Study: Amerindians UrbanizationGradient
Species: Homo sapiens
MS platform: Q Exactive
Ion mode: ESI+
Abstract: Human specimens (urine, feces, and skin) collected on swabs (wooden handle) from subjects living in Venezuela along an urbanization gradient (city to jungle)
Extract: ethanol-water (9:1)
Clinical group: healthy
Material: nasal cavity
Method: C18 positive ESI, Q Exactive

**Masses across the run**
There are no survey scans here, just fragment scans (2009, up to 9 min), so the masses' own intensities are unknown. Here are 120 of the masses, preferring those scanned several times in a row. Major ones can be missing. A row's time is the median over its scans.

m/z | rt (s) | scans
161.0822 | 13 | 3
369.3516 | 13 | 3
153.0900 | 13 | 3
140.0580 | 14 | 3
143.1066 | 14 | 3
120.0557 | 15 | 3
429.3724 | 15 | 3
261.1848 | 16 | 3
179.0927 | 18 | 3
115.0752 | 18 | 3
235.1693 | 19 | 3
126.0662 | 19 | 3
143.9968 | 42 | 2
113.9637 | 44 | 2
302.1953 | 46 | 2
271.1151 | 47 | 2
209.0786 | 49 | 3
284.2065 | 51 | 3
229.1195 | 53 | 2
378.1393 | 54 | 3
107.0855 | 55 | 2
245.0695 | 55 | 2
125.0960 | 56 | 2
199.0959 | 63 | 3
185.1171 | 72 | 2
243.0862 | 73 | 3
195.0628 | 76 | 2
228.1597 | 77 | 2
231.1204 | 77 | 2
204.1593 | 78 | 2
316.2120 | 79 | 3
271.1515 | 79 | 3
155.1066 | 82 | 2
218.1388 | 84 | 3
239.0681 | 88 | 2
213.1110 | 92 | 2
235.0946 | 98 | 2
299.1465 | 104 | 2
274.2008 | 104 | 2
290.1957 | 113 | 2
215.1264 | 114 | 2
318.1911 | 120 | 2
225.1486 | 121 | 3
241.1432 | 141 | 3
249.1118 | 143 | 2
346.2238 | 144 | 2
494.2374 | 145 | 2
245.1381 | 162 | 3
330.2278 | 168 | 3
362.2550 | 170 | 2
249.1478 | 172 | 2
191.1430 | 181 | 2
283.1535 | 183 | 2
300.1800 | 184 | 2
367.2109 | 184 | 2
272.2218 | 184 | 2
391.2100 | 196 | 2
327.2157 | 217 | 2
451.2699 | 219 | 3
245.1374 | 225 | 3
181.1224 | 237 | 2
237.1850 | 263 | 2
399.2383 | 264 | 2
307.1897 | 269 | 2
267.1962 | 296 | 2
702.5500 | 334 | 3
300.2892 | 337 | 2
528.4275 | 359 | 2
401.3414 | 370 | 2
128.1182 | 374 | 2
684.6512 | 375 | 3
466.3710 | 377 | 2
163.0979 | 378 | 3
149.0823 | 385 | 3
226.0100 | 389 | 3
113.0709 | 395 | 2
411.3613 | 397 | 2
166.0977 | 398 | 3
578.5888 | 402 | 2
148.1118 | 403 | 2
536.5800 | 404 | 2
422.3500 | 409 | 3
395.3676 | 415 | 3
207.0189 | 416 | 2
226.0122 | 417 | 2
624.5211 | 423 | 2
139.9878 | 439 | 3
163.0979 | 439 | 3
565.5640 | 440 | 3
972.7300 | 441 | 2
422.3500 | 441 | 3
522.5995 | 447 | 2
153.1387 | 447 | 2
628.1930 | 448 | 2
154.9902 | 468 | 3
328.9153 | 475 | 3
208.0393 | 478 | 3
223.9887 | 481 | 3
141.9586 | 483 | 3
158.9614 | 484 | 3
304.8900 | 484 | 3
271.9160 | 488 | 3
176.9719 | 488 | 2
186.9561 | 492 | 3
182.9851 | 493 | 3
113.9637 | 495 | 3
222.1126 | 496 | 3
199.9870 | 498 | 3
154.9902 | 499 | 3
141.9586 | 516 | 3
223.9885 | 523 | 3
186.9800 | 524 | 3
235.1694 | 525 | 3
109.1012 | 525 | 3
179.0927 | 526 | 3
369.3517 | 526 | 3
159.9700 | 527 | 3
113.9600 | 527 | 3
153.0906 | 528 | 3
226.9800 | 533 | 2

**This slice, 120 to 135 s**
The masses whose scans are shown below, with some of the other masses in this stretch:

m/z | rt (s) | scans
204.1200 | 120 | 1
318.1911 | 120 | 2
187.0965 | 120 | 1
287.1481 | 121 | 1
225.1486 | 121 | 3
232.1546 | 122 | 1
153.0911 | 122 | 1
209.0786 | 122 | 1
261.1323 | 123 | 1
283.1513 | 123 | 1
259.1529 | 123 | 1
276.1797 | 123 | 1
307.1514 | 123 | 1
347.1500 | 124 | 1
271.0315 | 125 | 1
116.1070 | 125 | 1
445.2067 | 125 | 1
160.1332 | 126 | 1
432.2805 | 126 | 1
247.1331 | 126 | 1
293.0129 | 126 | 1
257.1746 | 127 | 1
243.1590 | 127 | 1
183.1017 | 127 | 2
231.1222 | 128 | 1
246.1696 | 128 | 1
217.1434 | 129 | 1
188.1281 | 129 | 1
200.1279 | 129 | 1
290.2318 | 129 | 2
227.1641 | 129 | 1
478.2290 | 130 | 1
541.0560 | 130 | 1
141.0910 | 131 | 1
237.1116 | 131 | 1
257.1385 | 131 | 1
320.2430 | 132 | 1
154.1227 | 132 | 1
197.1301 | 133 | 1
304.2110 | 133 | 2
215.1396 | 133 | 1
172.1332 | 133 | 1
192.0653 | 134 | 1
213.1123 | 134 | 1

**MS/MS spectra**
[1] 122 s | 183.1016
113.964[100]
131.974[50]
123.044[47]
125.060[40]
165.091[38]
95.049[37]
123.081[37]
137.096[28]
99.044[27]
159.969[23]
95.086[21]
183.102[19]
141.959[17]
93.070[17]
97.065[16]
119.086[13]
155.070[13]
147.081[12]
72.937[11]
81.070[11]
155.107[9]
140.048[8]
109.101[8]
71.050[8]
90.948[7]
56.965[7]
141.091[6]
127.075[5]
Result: C10H15O3+; most likely C10H14O3 as [M+H]+. No structure assigned.
Peak assignments:
71.050 C4H7O+
81.070 C6H9+
93.070 C7H9+
95.049 C6H7O+
95.086 C7H11+
97.065 C6H9O+
99.044 C5H7O2+
109.101 C8H13+
119.086 C9H11+
123.044 C7H7O2+
125.060 C7H9O2+
127.075 C7H11O2+
137.096 C9H13O+
141.091 C8H13O2+
147.081 C10H11O+
155.070 C8H11O3+
155.107 C9H15O2+
165.091 C10H13O2+
183.102 C10H15O3+ (precursor)

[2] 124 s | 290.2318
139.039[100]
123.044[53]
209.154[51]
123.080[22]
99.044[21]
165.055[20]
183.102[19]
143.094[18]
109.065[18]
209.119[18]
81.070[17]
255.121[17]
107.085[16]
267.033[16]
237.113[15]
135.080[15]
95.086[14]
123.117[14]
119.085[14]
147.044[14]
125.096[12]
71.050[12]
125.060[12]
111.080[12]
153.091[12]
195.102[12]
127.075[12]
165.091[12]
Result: Ion formula probably C15H32NO4+. This scan alone may not settle the call.
Peak assignments:
71.050 C4H7O+
81.070 C6H9+
95.086 C7H11+
99.044 C5H7O2+
107.085 C8H11+
109.065 C7H9O+
111.080 C7H11O+
119.085 C9H11+
123.044 C7H7O2+
123.117 C9H15+
125.060 C7H9O2+
127.075 C7H11O2+
135.080 C9H11O+
153.091 C9H13O2+
209.154 C13H21O2+

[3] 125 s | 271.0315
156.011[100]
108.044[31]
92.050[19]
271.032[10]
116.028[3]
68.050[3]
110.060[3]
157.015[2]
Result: [M+H]+ of sulfamethizole (C9H10N4O2S2); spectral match. Cc1nnc(NS(=O)(=O)c2ccc(N)cc2)s1.
Peak assignments:
92.050 C6H6N+ (piece *c1ccc(N)cc1)
108.044 C6H6NO+
110.060 C6H8NO+
116.028 C3H6N3S+
156.011 C6H6NO2S+ (piece *S(=O)(=O)c1ccc(N)cc1)
271.032 C9H11N4O2S2+ (precursor)

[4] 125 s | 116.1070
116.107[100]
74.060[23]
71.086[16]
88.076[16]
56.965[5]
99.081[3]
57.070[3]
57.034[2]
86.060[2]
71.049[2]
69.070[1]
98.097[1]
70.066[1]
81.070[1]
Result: The ion is C6H14NO+.
Peak assignments:
57.034 C3H5O+
57.070 C4H9+
69.070 C5H9+
71.049 C4H7O+
71.086 C5H11+
74.060 C3H8NO+
86.060 C4H8NO+
88.076 C4H10NO+
99.081 C6H11O+
116.107 C6H14NO+ (precursor)

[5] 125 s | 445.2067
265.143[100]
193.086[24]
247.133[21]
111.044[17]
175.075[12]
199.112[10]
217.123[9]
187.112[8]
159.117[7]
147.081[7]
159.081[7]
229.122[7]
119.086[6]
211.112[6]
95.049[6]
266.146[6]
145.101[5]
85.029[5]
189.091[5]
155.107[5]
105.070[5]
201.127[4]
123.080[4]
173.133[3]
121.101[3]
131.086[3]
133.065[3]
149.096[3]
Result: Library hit: C1(CO)OC(OC2CC3(C)COC(C)(C2)C3(O)C=CC(C)=CC(=O)O)C(O)C(O)C1O; C21H32O10; [M+H]+. No standard was run, so an isomer is possible.
Peak assignments:
85.029 C4H5O2+
95.049 C6H7O+
105.070 C8H9+
111.044 C6H7O2+
119.086 C9H11+
131.086 C10H11+
133.065 C9H9O+
145.101 C11H13+
147.081 C10H11O+
159.081 C11H11O+
159.117 C12H15+
173.133 C13H17+
175.075 C11H11O2+
187.112 C13H15O+
189.091 C12H13O2+
193.086 C11H13O3+
199.112 C14H15O+
201.127 C14H17O+
211.112 C15H15O+
217.123 C14H17O2+
229.122 C15H17O2+
247.133 C15H19O3+
265.143 C15H21O4+

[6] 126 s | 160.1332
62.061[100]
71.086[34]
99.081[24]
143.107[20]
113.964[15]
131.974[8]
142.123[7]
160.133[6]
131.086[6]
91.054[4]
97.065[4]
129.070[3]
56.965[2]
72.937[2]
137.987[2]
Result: The ion is C8H18NO2+.
Peak assignments:
62.061 C2H8NO+
71.086 C5H11+
99.081 C6H11O+
142.123 C8H16NO+
143.107 C8H15O2+
160.133 C8H18NO2+ (precursor)

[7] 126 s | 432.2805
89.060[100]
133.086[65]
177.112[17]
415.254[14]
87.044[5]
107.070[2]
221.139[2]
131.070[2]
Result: [M+NH4]+ of C18H38O10, probably Nonaethylene glycol, OCCOCCOCCOCCOCCOCCOCCOCCOCCO.
Peak assignments:
87.044 C4H7O2+
89.060 C4H9O2+ (piece *CCOCCO)
177.112 C8H17O4+ (piece *CCOCCOCCOCCO)
415.254 C18H39O10+
Structure candidates for C18H38O10 [M+NH4]+, most likely first:
Nonaethylene glycol, OCCOCCOCCOCCOCCOCCOCCOCCOCCO (88%)
none of these (12%)

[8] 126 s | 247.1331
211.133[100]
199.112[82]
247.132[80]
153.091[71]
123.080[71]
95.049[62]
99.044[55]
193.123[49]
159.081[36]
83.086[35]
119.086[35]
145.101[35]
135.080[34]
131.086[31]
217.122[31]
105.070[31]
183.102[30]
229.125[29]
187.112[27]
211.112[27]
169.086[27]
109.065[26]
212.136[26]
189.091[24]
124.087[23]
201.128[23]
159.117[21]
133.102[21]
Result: The ion is C15H19O3+.
Peak assignments:
83.086 C6H11+
95.049 C6H7O+
99.044 C5H7O2+
105.070 C8H9+
109.065 C7H9O+
119.086 C9H11+
131.086 C10H11+
135.080 C9H11O+
145.101 C11H13+
153.091 C9H13O2+
159.081 C11H11O+
159.117 C12H15+
169.086 C9H13O3+
183.102 C10H15O3+
187.112 C13H15O+
189.091 C12H13O2+
193.123 C12H17O2+
199.112 C14H15O+
201.128 C14H17O+
211.112 C15H15O+
217.122 C14H17O2+
247.132 C15H19O3+ (precursor)

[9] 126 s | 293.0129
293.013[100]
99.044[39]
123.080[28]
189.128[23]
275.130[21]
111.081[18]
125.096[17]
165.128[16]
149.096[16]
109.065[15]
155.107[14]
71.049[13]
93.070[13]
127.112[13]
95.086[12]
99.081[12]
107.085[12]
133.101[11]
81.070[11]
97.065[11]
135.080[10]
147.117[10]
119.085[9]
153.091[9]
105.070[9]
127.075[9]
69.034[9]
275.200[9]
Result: Appears at about the same time as scan 3, and the two masses fit one molecule, C9H10N4O2S2, as [M+H]+ there and [M+Na]+ here. The ion is then C9H10N4NaO2S2+.

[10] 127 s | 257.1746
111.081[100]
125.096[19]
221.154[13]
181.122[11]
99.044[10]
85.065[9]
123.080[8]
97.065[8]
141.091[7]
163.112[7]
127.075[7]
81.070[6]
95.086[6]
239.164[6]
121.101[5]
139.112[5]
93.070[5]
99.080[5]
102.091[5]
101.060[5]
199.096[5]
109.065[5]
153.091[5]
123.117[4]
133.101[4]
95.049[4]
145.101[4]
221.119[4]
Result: The ion is C14H25O4+.
Peak assignments:
81.070 C6H9+
85.065 C5H9O+
93.070 C7H9+
95.049 C6H7O+
95.086 C7H11+
97.065 C6H9O+
99.044 C5H7O2+
99.080 C6H11O+
101.060 C5H9O2+
109.065 C7H9O+
111.081 C7H11O+
123.117 C9H15+
127.075 C7H11O2+
139.112 C9H15O+
141.091 C8H13O2+
153.091 C9H13O2+
163.112 C11H15O+
181.122 C11H17O2+
199.096 C10H15O4+
221.154 C14H21O2+
239.164 C14H23O3+

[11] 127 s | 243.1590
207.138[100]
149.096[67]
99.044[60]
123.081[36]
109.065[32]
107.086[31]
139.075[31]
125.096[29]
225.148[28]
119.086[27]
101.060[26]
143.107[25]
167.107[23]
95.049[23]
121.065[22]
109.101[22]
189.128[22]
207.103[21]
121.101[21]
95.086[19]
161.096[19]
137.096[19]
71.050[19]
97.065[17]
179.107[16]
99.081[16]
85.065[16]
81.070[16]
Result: The ion is C13H23O4+.
Peak assignments:
71.050 C4H7O+
81.070 C6H9+
85.065 C5H9O+
95.049 C6H7O+
95.086 C7H11+
97.065 C6H9O+
99.044 C5H7O2+
99.081 C6H11O+
101.060 C5H9O2+
107.086 C8H11+
109.065 C7H9O+
109.101 C8H13+
119.086 C9H11+
121.065 C8H9O+
137.096 C9H13O+
139.075 C8H11O2+
143.107 C8H15O2+
149.096 C10H13O+
161.096 C11H13O+
167.107 C10H15O2+
179.107 C11H15O2+
189.128 C13H17O+
207.138 C13H19O2+
225.148 C13H21O3+

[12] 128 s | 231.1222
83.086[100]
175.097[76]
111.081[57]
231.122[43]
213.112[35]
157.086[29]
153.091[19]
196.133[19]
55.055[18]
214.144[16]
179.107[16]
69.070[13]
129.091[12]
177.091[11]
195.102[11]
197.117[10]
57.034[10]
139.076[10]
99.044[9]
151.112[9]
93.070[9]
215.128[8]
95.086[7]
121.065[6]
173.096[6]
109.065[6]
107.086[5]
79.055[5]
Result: C11H19O5+; most likely C11H18O5 as [M+H]+. No structure assigned.
Peak assignments:
55.055 C4H7+
57.034 C3H5O+
69.070 C5H9+
79.055 C6H7+
83.086 C6H11+
93.070 C7H9+
95.086 C7H11+
99.044 C5H7O2+
107.086 C8H11+
109.065 C7H9O+
111.081 C7H11O+
121.065 C8H9O+
129.091 C7H13O2+
139.076 C8H11O2+
151.112 C10H15O+
153.091 C9H13O2+
157.086 C8H13O3+
175.097 C8H15O4+
177.091 C11H13O2+
195.102 C11H15O3+
213.112 C11H17O4+
231.122 C11H19O5+ (precursor)
Structure candidates for C11H18O5 [M+H]+, most likely first:
8-(oxiran-2-ylmethoxy)-8-oxooctanoic acid, O=C(O)CCCCCCC(=O)OCC1CO1 (28%)
none of these (72%)

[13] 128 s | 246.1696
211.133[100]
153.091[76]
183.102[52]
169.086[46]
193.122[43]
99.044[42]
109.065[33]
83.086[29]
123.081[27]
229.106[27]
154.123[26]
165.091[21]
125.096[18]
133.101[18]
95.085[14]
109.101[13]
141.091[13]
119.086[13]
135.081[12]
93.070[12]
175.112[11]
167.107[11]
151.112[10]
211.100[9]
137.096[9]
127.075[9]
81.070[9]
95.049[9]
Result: The ion is C12H24NO4+.
Peak assignments:
81.070 C6H9+
83.086 C6H11+
93.070 C7H9+
95.049 C6H7O+
95.085 C7H11+
99.044 C5H7O2+
109.065 C7H9O+
109.101 C8H13+
119.086 C9H11+
127.075 C7H11O2+
135.081 C9H11O+
137.096 C9H13O+
141.091 C8H13O2+
151.112 C10H15O+
153.091 C9H13O2+
154.123 C9H16NO+
165.091 C10H13O2+
167.107 C10H15O2+
169.086 C9H13O3+
175.112 C12H15O+
183.102 C10H15O3+
193.122 C12H17O2+
211.133 C12H19O3+

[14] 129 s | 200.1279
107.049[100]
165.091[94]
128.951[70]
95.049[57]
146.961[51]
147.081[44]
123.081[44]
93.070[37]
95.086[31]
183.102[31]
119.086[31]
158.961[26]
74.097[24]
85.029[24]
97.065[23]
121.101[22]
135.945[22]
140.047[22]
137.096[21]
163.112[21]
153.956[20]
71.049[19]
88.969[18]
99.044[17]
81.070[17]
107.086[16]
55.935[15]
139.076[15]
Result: The ion is C10H18NO3+.
Peak assignments:
71.049 C4H7O+
81.070 C6H9+
85.029 C4H5O2+
93.070 C7H9+
95.049 C6H7O+
95.086 C7H11+
97.065 C6H9O+
99.044 C5H7O2+
107.049 C7H7O+
107.086 C8H11+
119.086 C9H11+
137.096 C9H13O+
139.076 C8H11O2+
140.047 C7H8O3+•
147.081 C10H11O+
165.091 C10H13O2+
183.102 C10H15O3+

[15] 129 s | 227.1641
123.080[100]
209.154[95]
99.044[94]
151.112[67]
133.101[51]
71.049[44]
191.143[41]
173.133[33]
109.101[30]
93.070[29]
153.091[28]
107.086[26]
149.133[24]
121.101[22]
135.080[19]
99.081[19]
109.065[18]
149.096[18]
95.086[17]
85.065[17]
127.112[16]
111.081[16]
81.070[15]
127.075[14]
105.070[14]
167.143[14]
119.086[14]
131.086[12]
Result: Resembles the [M+H]+ spectrum of 7-methylidene-10-oxo-4-propan-2-ylundec-5-enoic acid (C=C(C=CC(CCC(=O)O)C(C)C)CCC(C)=O, m/z 253.1798); the precursor differs by -C2H2. So [M+H]+ of C13H22O3. Treat the relationship as a lead only.
Peak assignments:
71.049 C4H7O+
81.070 C6H9+
85.065 C5H9O+
93.070 C7H9+
95.086 C7H11+
99.044 C5H7O2+
105.070 C8H9+
107.086 C8H11+
109.065 C7H9O+
109.101 C8H13+
111.081 C7H11O+
119.086 C9H11+
127.075 C7H11O2+
127.112 C8H15O+
131.086 C10H11+
149.096 C10H13O+
149.133 C11H17+
151.112 C10H15O+
153.091 C9H13O2+
167.143 C11H19O+
173.133 C13H17+
191.143 C13H19O+
209.154 C13H21O2+

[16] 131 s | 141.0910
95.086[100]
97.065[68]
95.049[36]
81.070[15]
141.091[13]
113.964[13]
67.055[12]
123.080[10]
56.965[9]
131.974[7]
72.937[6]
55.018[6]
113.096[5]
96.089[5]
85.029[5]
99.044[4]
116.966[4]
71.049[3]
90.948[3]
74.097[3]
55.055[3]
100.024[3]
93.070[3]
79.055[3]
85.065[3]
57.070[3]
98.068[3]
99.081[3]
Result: The ion is C8H13O2+.
Peak assignments:
55.018 C3H3O+
67.055 C5H7+
81.070 C6H9+
85.029 C4H5O2+
95.049 C6H7O+
95.086 C7H11+
97.065 C6H9O+
99.044 C5H7O2+
113.096 C7H13O+
141.091 C8H13O2+ (precursor)

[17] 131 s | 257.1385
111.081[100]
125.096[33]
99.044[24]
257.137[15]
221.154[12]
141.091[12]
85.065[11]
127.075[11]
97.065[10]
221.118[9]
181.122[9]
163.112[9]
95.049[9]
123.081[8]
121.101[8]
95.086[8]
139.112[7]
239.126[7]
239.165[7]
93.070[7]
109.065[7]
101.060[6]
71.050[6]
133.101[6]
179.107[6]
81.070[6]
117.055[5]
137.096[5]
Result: C13H21O5+; most likely C13H20O5 as [M+H]+. No structure assigned. This scan alone may not settle the call.
Peak assignments:
71.050 C4H7O+
81.070 C6H9+
85.065 C5H9O+
93.070 C7H9+
95.049 C6H7O+
95.086 C7H11+
97.065 C6H9O+
99.044 C5H7O2+
101.060 C5H9O2+
109.065 C7H9O+
111.081 C7H11O+
117.055 C5H9O3+
127.075 C7H11O2+
137.096 C9H13O+
139.112 C9H15O+
141.091 C8H13O2+
163.112 C11H15O+
179.107 C11H15O2+
181.122 C11H17O2+
221.118 C13H17O3+
257.137 C13H21O5+ (precursor)
Structure candidates for C13H20O5 [M+H]+, most likely first:
2-[4-(3-Hydroxypropyl)-2-methoxyphenoxy]-1,3-propanediol, COc1cc(CCCO)ccc1OC(CO)CO (18%)
none of these (82%)

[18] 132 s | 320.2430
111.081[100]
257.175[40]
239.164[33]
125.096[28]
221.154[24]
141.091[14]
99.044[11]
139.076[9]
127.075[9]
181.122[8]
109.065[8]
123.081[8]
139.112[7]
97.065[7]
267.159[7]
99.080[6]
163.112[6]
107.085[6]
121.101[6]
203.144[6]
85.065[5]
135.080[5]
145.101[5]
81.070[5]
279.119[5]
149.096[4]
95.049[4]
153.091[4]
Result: C16H34NO5+; most likely C16H30O5 as [M+NH4]+. No structure assigned.
Peak assignments:
81.070 C6H9+
85.065 C5H9O+
95.049 C6H7O+
97.065 C6H9O+
99.044 C5H7O2+
99.080 C6H11O+
107.085 C8H11+
109.065 C7H9O+
111.081 C7H11O+
127.075 C7H11O2+
135.080 C9H11O+
139.076 C8H11O2+
139.112 C9H15O+
141.091 C8H13O2+
145.101 C11H13+
149.096 C10H13O+
153.091 C9H13O2+
163.112 C11H15O+
203.144 C14H19O+
221.154 C14H21O2+
239.164 C14H23O3+
257.175 C14H25O4+

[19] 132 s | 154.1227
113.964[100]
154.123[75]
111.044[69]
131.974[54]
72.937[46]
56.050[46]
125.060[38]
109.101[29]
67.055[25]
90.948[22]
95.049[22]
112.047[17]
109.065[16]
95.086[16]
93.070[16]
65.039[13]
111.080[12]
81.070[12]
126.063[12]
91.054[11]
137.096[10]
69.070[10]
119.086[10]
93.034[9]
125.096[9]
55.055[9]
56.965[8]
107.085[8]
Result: The ion is C9H16NO+. Much of the strong signal is not assigned to this ion.

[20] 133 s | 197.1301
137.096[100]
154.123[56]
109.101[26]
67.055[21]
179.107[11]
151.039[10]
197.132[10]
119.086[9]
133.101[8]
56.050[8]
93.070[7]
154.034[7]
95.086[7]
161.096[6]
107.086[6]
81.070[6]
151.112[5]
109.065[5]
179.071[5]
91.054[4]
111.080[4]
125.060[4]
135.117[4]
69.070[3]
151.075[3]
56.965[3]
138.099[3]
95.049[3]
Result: Low-mass fragments fit 151.112 C10H15O+, 119.086 C9H11+, 109.101 C8H13+, 109.065 C7H9O+, 107.086 C8H11+, 95.086 C7H11+, 93.070 C7H9+, 81.070 C6H9+, 67.055 C5H7+, 56.050 C3H6N+. No formula scored well. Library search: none.

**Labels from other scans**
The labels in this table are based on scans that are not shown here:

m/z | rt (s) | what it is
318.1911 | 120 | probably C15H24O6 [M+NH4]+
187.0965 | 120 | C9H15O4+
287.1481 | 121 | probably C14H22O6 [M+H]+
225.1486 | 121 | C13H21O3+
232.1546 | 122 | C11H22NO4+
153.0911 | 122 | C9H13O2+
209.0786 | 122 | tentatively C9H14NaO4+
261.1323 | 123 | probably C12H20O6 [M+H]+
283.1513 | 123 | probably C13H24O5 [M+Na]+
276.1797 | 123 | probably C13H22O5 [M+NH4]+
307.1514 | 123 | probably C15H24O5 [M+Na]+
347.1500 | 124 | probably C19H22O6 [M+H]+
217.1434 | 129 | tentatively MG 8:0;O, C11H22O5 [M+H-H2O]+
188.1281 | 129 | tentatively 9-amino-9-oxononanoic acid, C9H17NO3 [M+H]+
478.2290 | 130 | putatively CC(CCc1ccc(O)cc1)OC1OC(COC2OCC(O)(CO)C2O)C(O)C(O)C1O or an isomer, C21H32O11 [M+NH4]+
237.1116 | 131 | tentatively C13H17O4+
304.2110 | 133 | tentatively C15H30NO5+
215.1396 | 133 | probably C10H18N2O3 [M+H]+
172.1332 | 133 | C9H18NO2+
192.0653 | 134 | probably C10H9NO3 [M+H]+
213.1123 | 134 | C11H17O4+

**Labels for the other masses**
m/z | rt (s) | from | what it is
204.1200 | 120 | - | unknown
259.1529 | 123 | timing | probably [M+H]+ of the molecule that gives 276.1797 (C13H22O5)
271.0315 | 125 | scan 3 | putatively sulfamethizole, C9H10N4O2S2 [M+H]+, often an added standard
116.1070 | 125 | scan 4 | C6H14NO+
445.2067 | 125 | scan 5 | putatively CC(C=CC1(O)C2(C)COC1(C)CC(OC1OC(CO)C(O)C(O)C1O)C2)=CC(=O)O or an isomer, C21H32O10 [M+H]+
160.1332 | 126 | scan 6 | C8H18NO2+
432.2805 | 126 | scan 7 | likely Nonaethylene glycol, C18H38O10 [M+NH4]+, usually a lab contaminant
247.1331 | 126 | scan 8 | C15H19O3+
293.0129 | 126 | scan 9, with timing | probably [M+Na]+ of the molecule that gives 271.0315 (putatively sulfamethizole), often an added standard
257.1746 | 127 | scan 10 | C14H25O4+
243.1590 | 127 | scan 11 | C13H23O4+
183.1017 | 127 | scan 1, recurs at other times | probably C10H14O3 [M+H]+ (perhaps background, or a peak's tail)
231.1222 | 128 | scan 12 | probably C11H18O5 [M+H]+
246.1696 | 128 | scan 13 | C12H24NO4+
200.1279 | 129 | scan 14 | C10H18NO3+
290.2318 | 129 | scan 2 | tentatively C15H32NO4+
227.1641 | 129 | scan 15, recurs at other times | probably C13H22O3 [M+H]+ (perhaps background, or a peak's tail)
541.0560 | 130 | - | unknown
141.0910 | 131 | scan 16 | C8H13O2+
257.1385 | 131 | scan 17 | probably C13H20O5 [M+H]+
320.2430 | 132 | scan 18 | probably C16H30O5 [M+NH4]+
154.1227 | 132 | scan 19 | probably C9H16NO+ (the spectrum may be mixed)
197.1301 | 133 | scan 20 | unknown

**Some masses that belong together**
- At 123 s, 2 masses probably come from one molecule, C13H22O5: 276.1797 [M+NH4]+ and 259.1529 [M+H]+.
- At 125 s, 2 masses probably come from one molecule, putatively sulfamethizole (C9H10N4O2S2), often an added standard: 271.0315 [M+H]+ and 293.0129 [M+Na]+.